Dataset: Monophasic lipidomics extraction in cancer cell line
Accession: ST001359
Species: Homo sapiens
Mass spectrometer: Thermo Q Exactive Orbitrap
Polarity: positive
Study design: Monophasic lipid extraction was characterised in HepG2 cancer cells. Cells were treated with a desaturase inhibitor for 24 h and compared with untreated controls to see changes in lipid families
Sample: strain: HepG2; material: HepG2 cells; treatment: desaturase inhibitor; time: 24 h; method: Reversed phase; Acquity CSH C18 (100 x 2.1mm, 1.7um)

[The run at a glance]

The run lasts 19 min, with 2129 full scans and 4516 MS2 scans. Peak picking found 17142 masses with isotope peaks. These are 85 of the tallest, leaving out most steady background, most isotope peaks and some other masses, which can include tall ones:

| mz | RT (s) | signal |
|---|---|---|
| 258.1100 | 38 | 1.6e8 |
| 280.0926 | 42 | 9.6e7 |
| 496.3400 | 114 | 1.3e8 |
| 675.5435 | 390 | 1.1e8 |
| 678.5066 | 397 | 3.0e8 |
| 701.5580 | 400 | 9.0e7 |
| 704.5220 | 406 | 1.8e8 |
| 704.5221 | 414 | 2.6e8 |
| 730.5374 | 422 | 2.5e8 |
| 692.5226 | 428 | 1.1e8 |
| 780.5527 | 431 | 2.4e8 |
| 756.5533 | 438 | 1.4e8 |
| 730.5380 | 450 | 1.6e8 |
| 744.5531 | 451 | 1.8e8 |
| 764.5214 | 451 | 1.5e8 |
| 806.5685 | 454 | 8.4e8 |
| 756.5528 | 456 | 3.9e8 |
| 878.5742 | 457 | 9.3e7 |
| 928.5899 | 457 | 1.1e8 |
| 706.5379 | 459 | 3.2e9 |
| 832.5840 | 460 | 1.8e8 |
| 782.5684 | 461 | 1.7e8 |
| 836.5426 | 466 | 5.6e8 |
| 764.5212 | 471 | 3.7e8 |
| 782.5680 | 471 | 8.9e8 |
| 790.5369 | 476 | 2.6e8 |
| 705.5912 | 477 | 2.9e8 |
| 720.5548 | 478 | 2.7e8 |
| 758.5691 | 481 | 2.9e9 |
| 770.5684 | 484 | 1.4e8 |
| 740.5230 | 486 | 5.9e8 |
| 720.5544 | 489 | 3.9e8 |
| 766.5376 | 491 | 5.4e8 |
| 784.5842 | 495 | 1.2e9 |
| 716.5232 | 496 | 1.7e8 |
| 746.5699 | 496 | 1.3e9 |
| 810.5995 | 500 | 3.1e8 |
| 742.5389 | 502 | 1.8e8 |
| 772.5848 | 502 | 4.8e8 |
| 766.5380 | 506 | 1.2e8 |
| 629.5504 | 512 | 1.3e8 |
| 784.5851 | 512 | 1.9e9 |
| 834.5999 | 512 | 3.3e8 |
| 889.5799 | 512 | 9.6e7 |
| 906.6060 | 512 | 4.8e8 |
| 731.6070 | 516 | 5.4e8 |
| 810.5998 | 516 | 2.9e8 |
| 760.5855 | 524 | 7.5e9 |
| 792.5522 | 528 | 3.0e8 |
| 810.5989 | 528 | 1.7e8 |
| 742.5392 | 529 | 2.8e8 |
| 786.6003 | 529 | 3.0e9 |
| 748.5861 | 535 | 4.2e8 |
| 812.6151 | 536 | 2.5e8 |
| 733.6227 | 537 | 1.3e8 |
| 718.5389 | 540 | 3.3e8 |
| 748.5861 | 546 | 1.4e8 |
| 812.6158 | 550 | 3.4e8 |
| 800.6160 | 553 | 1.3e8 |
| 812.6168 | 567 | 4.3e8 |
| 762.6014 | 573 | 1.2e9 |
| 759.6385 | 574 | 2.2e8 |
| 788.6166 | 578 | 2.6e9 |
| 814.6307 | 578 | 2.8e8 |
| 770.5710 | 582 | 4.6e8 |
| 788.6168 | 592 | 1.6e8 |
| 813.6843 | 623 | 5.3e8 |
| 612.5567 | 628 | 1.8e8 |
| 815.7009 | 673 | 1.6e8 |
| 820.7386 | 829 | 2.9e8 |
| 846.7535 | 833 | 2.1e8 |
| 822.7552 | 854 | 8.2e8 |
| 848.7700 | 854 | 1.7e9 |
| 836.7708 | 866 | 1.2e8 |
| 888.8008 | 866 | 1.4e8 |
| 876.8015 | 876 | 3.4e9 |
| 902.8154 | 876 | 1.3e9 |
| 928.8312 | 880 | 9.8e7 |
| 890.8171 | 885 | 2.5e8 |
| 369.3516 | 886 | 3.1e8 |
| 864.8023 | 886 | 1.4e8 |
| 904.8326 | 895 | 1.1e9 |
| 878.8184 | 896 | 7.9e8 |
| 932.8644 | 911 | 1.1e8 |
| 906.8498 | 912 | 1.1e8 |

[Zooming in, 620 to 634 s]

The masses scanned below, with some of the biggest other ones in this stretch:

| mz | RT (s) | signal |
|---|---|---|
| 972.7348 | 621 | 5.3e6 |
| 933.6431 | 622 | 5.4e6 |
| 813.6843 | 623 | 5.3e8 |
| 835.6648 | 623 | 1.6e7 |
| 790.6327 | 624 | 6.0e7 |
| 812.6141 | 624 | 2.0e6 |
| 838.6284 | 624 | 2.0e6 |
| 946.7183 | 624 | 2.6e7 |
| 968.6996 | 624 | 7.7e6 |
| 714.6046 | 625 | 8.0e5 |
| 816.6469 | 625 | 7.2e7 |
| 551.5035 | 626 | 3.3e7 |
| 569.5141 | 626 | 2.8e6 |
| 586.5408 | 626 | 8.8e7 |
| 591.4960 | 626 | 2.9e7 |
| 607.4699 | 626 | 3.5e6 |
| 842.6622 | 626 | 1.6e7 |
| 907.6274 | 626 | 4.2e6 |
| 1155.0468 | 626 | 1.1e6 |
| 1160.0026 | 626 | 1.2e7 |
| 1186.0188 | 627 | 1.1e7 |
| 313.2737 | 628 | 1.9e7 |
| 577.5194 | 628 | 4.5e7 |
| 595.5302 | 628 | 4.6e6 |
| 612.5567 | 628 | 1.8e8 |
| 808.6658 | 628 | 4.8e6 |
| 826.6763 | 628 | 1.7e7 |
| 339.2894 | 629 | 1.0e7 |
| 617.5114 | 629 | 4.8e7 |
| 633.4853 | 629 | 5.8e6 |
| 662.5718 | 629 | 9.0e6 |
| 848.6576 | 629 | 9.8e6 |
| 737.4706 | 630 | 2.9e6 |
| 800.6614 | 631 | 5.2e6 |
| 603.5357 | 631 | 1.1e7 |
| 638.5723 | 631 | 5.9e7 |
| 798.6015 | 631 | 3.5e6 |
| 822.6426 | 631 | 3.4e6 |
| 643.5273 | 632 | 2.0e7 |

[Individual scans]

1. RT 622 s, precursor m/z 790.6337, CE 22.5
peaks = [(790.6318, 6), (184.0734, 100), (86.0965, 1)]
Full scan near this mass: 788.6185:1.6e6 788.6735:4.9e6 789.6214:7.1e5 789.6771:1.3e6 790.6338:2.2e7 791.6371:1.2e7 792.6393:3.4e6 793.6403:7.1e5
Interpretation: Composition C44H89NO8P+; not identified further. Likely class: Glycerophospholipids.
Peaks:
  184.0734: C5H15NO4P+
  790.6318: C44H89NO8P+ precursor

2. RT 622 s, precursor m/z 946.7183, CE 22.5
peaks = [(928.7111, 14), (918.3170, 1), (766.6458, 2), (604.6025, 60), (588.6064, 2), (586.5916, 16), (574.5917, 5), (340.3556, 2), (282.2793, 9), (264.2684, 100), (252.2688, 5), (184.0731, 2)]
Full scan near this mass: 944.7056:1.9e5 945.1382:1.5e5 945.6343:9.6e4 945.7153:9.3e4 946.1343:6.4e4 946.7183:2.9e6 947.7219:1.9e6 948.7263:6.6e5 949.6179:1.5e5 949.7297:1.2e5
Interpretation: C52H100NO13+; most likely C52H99NO13 as [M+H]+. No structure assigned. Likely class: Sphingolipids.
Peaks:
  252.2688: C17H34N+
  264.2684: C18H34N+
  282.2793: C18H36NO+
  574.5917: C39H76NO+
  586.5916: C40H76NO+
  604.6025: C40H78NO2+
  928.7111: C52H98NO12+ (loss of H2O)

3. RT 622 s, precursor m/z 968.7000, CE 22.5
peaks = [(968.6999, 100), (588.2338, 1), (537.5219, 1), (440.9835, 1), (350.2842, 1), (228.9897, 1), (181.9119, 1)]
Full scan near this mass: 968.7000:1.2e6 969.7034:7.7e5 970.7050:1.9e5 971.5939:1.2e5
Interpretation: Appears at about the same time as scan 2, and together they fit one molecule, C52H99NO13, as [M+H]+ there and [M+Na]+ here. [M+Na]+ of Hex2Cer 40:1;O2, C52H99NO13. This ion alone may not settle the call.
Peaks:
  350.2842: C25H36N+
  537.5219: C35H69O3+
  968.6999: C52H99NNaO13+ precursor

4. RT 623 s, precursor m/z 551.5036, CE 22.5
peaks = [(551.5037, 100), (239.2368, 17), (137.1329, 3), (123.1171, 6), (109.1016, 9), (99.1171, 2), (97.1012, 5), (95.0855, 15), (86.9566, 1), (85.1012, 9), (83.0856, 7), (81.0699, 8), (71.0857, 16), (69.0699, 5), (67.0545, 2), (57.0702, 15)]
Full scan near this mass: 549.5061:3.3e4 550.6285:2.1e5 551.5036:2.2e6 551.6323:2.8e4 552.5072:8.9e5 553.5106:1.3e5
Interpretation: Composition C35H67O4+; not identified further. Likely class: Glycerolipids.
Peaks:
  57.0702: C4H9+
  67.0545: C5H7+
  69.0699: C5H9+
  71.0857: C5H11+
  81.0699: C6H9+
  83.0856: C6H11+
  85.1012: C6H13+
  95.0855: C7H11+
  97.1012: C7H13+
  99.1171: C7H15+
  109.1016: C8H13+
  123.1171: C9H15+
  137.1329: C10H17+
  239.2368: C16H31O+
  551.5037: C35H67O4+ precursor

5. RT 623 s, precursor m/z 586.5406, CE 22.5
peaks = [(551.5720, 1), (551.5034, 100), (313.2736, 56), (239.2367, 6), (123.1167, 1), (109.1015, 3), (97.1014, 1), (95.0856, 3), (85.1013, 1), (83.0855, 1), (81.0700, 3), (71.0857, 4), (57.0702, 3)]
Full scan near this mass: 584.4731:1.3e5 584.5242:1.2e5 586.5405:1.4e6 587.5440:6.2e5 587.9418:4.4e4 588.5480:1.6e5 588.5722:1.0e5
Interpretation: The fragments point to diacylglycerol: DG 16:0_16:0, C35H68O5, [M+NH4]+. The spectrum gives chain length, not branching or attachment site.
Peaks:
  239.2367: C16H31O+
  313.2736: C19H37O3+
  551.5034: C35H67O4+ (loss of H2O + NH3)

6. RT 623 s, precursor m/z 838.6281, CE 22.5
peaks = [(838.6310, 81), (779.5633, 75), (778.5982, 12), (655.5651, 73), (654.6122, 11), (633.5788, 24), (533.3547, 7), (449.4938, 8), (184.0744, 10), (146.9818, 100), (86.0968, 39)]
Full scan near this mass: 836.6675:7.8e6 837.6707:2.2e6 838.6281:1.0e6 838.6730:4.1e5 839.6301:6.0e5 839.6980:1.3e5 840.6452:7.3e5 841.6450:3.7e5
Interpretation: [M+Na]+ of PC 38:1, C46H90NO8P. This ion alone may not settle the call.
Peaks:
  86.0968: C5H12N+
  146.9818: C2H5NaO4P+
  533.3547: C26H55NaO7P+
  838.6310: C46H90NNaO8P+ precursor

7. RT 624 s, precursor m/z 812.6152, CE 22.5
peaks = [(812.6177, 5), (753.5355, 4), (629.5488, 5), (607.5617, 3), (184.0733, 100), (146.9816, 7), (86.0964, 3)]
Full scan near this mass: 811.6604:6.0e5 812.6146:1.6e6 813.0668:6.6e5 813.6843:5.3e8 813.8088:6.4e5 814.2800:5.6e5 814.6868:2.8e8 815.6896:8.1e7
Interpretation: C46H87NO8P+; most likely C46H86NO8P as [M+H]+. No structure assigned. Likely class: Glycerophospholipids.
Peaks:
  184.0733: C5H15NO4P+
  629.5488: C41H73O4+ (loss of C5H14NO4P)
  812.6177: C46H87NO8P+ precursor

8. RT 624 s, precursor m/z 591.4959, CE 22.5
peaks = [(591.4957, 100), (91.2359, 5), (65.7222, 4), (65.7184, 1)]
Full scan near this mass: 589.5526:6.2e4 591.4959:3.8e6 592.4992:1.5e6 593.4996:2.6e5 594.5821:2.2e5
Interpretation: Comes out with scan 5, and the two masses fit one molecule, C35H68O5, as [M+NH4]+ there and [M+Na]+ here. So this ion is probably C35H68NaO5+.

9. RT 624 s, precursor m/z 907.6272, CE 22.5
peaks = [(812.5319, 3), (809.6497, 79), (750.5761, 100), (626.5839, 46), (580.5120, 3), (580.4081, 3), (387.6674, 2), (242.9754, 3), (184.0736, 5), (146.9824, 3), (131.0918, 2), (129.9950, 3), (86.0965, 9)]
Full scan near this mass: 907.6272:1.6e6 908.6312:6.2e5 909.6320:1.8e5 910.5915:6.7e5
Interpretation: Precursor loses H3PO4 to 809.6497. Low-mass fragments fit 86.0965 C5H12N+.

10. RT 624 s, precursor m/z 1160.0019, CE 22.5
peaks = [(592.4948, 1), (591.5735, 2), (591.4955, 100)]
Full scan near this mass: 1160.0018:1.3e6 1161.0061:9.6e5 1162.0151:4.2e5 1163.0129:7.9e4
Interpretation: Comes out with scan 5, and the two masses fit one molecule, C35H68O5, as [M+NH4]+ there and [2M+Na]+ here. That would make the ion C70H136NaO10+.

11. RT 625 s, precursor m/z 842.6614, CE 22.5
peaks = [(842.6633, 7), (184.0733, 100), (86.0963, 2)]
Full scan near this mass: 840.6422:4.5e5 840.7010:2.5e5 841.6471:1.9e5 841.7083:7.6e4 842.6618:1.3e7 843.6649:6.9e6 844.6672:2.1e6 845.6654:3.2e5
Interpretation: C48H93NO8P+; most likely C48H92NO8P as [M+H]+. No structure assigned. Likely class: Glycerophospholipids.
Peaks:
  184.0733: C5H15NO4P+
  842.6633: C48H93NO8P+ precursor

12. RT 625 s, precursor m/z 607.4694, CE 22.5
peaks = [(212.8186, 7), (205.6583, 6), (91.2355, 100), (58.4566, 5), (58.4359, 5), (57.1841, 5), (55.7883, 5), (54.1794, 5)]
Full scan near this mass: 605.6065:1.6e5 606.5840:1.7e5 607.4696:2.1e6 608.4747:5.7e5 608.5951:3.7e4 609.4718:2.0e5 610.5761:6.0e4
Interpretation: Elutes with scan 5, and the two masses fit one molecule, C35H68O5, as [M+NH4]+ there and [M+K]+ here. That would make the ion C35H68KO5+.

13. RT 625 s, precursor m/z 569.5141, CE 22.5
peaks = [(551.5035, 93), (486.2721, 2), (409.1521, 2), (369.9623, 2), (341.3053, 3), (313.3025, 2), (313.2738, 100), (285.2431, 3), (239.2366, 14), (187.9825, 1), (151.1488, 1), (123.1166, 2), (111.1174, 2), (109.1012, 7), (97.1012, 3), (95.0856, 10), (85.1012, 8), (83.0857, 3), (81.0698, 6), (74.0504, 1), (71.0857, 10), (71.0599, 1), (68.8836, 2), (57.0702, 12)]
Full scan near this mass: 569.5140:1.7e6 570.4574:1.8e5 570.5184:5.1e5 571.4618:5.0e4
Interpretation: Comes out with scan 5, and together they fit one molecule, C35H68O5, as [M+NH4]+ there and [M+H]+ here. That would make the ion C35H69O5+.
Peaks:
  57.0702: C4H9+
  71.0857: C5H11+
  81.0698: C6H9+
  85.1012: C6H13+
  95.0856: C7H11+
  109.1012: C8H13+
  239.2366: C16H31O+
  313.2738: C19H37O3+
  551.5035: C35H67O4+ (loss of H2O)

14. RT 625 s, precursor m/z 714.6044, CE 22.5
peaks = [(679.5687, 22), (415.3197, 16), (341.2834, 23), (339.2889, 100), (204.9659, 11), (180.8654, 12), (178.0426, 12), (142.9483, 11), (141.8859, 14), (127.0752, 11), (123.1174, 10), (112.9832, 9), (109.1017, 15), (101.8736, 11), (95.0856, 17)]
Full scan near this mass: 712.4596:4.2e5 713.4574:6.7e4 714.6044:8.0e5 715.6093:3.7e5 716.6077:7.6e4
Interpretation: The fragments point to diacylglycerol: DG 18:1_24:5, C45H76O5, [M+NH4]+. Chain lengths come from the fragments; sn-positions and double-bond positions are open.
Peaks:
  95.0856: C7H11+
  109.1017: C8H13+
  123.1174: C9H15+
  127.0752: C7H11O2+
  339.2889: C21H39O3+
  341.2834: C24H37O+
  415.3197: C27H43O3+
  679.5687: C45H75O4+ (loss of H2O + NH3)

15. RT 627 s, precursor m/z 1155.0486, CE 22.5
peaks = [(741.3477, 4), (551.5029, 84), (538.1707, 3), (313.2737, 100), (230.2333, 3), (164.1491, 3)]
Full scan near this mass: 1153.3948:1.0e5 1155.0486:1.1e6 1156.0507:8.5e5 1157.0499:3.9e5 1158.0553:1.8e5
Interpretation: Elutes with scan 5, and the two masses fit one molecule, C35H68O5, as [M+NH4]+ there and [2M+NH4]+ here. The ion is then C70H140NO10+.
Peaks:
  313.2737: C19H37O3+

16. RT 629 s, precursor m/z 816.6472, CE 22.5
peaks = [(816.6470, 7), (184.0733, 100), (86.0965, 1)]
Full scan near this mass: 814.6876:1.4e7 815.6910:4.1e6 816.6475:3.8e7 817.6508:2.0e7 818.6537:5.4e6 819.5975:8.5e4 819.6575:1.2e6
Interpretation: Comes out with scan 6, and the two masses fit one molecule, C46H90NO8P, as [M+Na]+ there and [M+H]+ here. That would make the ion C46H91NO8P+.
Peaks:
  184.0733: C5H15NO4P+
  816.6470: C46H91NO8P+ precursor

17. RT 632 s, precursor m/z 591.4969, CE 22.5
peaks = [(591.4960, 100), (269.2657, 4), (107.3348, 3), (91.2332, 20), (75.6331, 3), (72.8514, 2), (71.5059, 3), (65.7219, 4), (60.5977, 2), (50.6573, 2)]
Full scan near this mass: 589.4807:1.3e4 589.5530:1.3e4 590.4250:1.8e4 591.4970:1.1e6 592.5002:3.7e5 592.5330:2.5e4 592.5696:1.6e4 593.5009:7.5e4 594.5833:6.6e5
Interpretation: Comes out with scan 5, and together they fit one molecule, C35H68O5, as [M+NH4]+ there and [M+Na]+ here. The ion is then C35H68NaO5+.

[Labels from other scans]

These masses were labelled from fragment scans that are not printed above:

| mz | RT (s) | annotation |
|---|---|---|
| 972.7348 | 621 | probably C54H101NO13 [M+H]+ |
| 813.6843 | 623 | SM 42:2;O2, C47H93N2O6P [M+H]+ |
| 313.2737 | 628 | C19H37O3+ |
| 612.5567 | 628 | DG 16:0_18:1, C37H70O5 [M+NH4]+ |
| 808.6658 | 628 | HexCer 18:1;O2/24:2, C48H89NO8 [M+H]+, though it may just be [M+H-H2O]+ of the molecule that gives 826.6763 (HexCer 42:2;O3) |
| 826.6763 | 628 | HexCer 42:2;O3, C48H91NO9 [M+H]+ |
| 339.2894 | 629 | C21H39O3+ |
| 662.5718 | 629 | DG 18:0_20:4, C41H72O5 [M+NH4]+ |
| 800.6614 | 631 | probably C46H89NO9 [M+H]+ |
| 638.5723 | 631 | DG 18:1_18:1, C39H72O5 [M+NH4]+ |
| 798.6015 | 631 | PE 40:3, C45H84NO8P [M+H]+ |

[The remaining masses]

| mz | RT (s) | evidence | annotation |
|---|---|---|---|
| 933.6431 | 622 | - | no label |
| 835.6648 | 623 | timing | probably [M+Na]+ of the molecule that gives 813.6843 (SM 42:2;O2) |
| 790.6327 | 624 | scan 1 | C44H89NO8P+ |
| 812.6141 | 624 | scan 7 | probably C46H86NO8P [M+H]+ |
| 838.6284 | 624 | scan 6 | likely PC 38:1, C46H90NO8P [M+Na]+ |
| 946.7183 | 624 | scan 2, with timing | probably [M+H]+ of the molecule that gives 968.6996 (likely Hex2Cer 40:1;O2) |
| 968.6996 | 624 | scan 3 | likely Hex2Cer 40:1;O2, C52H99NO13 [M+Na]+ |
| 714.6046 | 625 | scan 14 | DG 18:1_24:5, C45H76O5 [M+NH4]+ |
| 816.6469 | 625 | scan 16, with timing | probably [M+H]+ of the molecule that gives 838.6284 (likely PC 38:1) |
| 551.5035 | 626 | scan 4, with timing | probably [M+H-H2O]+ of the molecule that gives 586.5408 (DG 16:0_16:0) |
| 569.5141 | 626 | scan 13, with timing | probably [M+H]+ of the molecule that gives 586.5408 (DG 16:0_16:0) |
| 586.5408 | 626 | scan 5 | DG 16:0_16:0, C35H68O5 [M+NH4]+ |
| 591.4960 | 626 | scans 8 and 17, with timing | probably [M+Na]+ of the molecule that gives 586.5408 (DG 16:0_16:0) |
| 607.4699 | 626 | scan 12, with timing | probably [M+K]+ of the molecule that gives 586.5408 (DG 16:0_16:0) |
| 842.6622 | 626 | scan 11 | probably C48H92NO8P [M+H]+ |
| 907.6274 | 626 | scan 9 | no label |
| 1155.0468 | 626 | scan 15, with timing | probably [2M+NH4]+ of the molecule that gives 586.5408 (DG 16:0_16:0) |
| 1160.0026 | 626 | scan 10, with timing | probably [2M+Na]+ of the molecule that gives 586.5408 (DG 16:0_16:0) |
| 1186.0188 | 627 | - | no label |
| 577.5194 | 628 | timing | probably [M+H-H2O]+ of the molecule that gives 612.5567 (DG 16:0_18:1) |
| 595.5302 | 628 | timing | probably [M+H]+ of the molecule that gives 612.5567 (DG 16:0_18:1) |
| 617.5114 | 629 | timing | probably [M+Na]+ of the molecule that gives 612.5567 (DG 16:0_18:1) |
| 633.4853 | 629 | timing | probably [M+K]+ of the molecule that gives 612.5567 (DG 16:0_18:1) |
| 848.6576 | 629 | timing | probably [M+Na]+ of the molecule that gives 826.6763 (HexCer 42:2;O3) |
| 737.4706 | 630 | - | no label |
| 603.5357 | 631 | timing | probably [M+H-H2O]+ of the molecule that gives 638.5723 (DG 18:1_18:1) |
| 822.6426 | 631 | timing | probably [M+Na]+ of the molecule that gives 800.6614 (C46H89NO9) |
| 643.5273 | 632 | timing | probably [M+Na]+ of the molecule that gives 638.5723 (DG 18:1_18:1) |

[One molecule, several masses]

- At 623 s, 2 masses probably come from one molecule, SM 42:2;O2 (C47H93N2O6P): 813.6843 [M+H]+ and 835.6648 [M+Na]+.
- At 624 s, 2 masses probably come from one molecule, likely Hex2Cer 40:1;O2 (C52H99NO13): 968.6996 [M+Na]+ and 946.7183 [M+H]+.
- At 624 s, 2 masses probably come from one molecule, likely PC 38:1 (C46H90NO8P): 838.6284 [M+Na]+ and 816.6469 [M+H]+.
- At 626 s, 7 masses probably come from one molecule, DG 16:0_16:0 (C35H68O5): 586.5408 [M+NH4]+, 569.5141 [M+H]+, 591.4960 [M+Na]+, 607.4699 [M+K]+, 551.5035 [M+H-H2O]+, 1160.0026 [2M+Na]+ and 1155.0468 [2M+NH4]+.
- At 628 s, 5 masses probably come from one molecule, DG 16:0_18:1 (C37H70O5): 612.5567 [M+NH4]+, 595.5302 [M+H]+, 617.5114 [M+Na]+, 633.4853 [M+K]+ and 577.5194 [M+H-H2O]+.
- At 628 s, 2 masses probably come from one molecule, HexCer 42:2;O3 (C48H91NO9): 826.6763 [M+H]+ and 848.6576 [M+Na]+.
- At 631 s, 2 masses probably come from one molecule, C46H89NO9: 800.6614 [M+H]+ and 822.6426 [M+Na]+.
- At 631 s, 3 masses probably come from one molecule, DG 18:1_18:1 (C39H72O5): 638.5723 [M+NH4]+, 643.5273 [M+Na]+ and 603.5357 [M+H-H2O]+.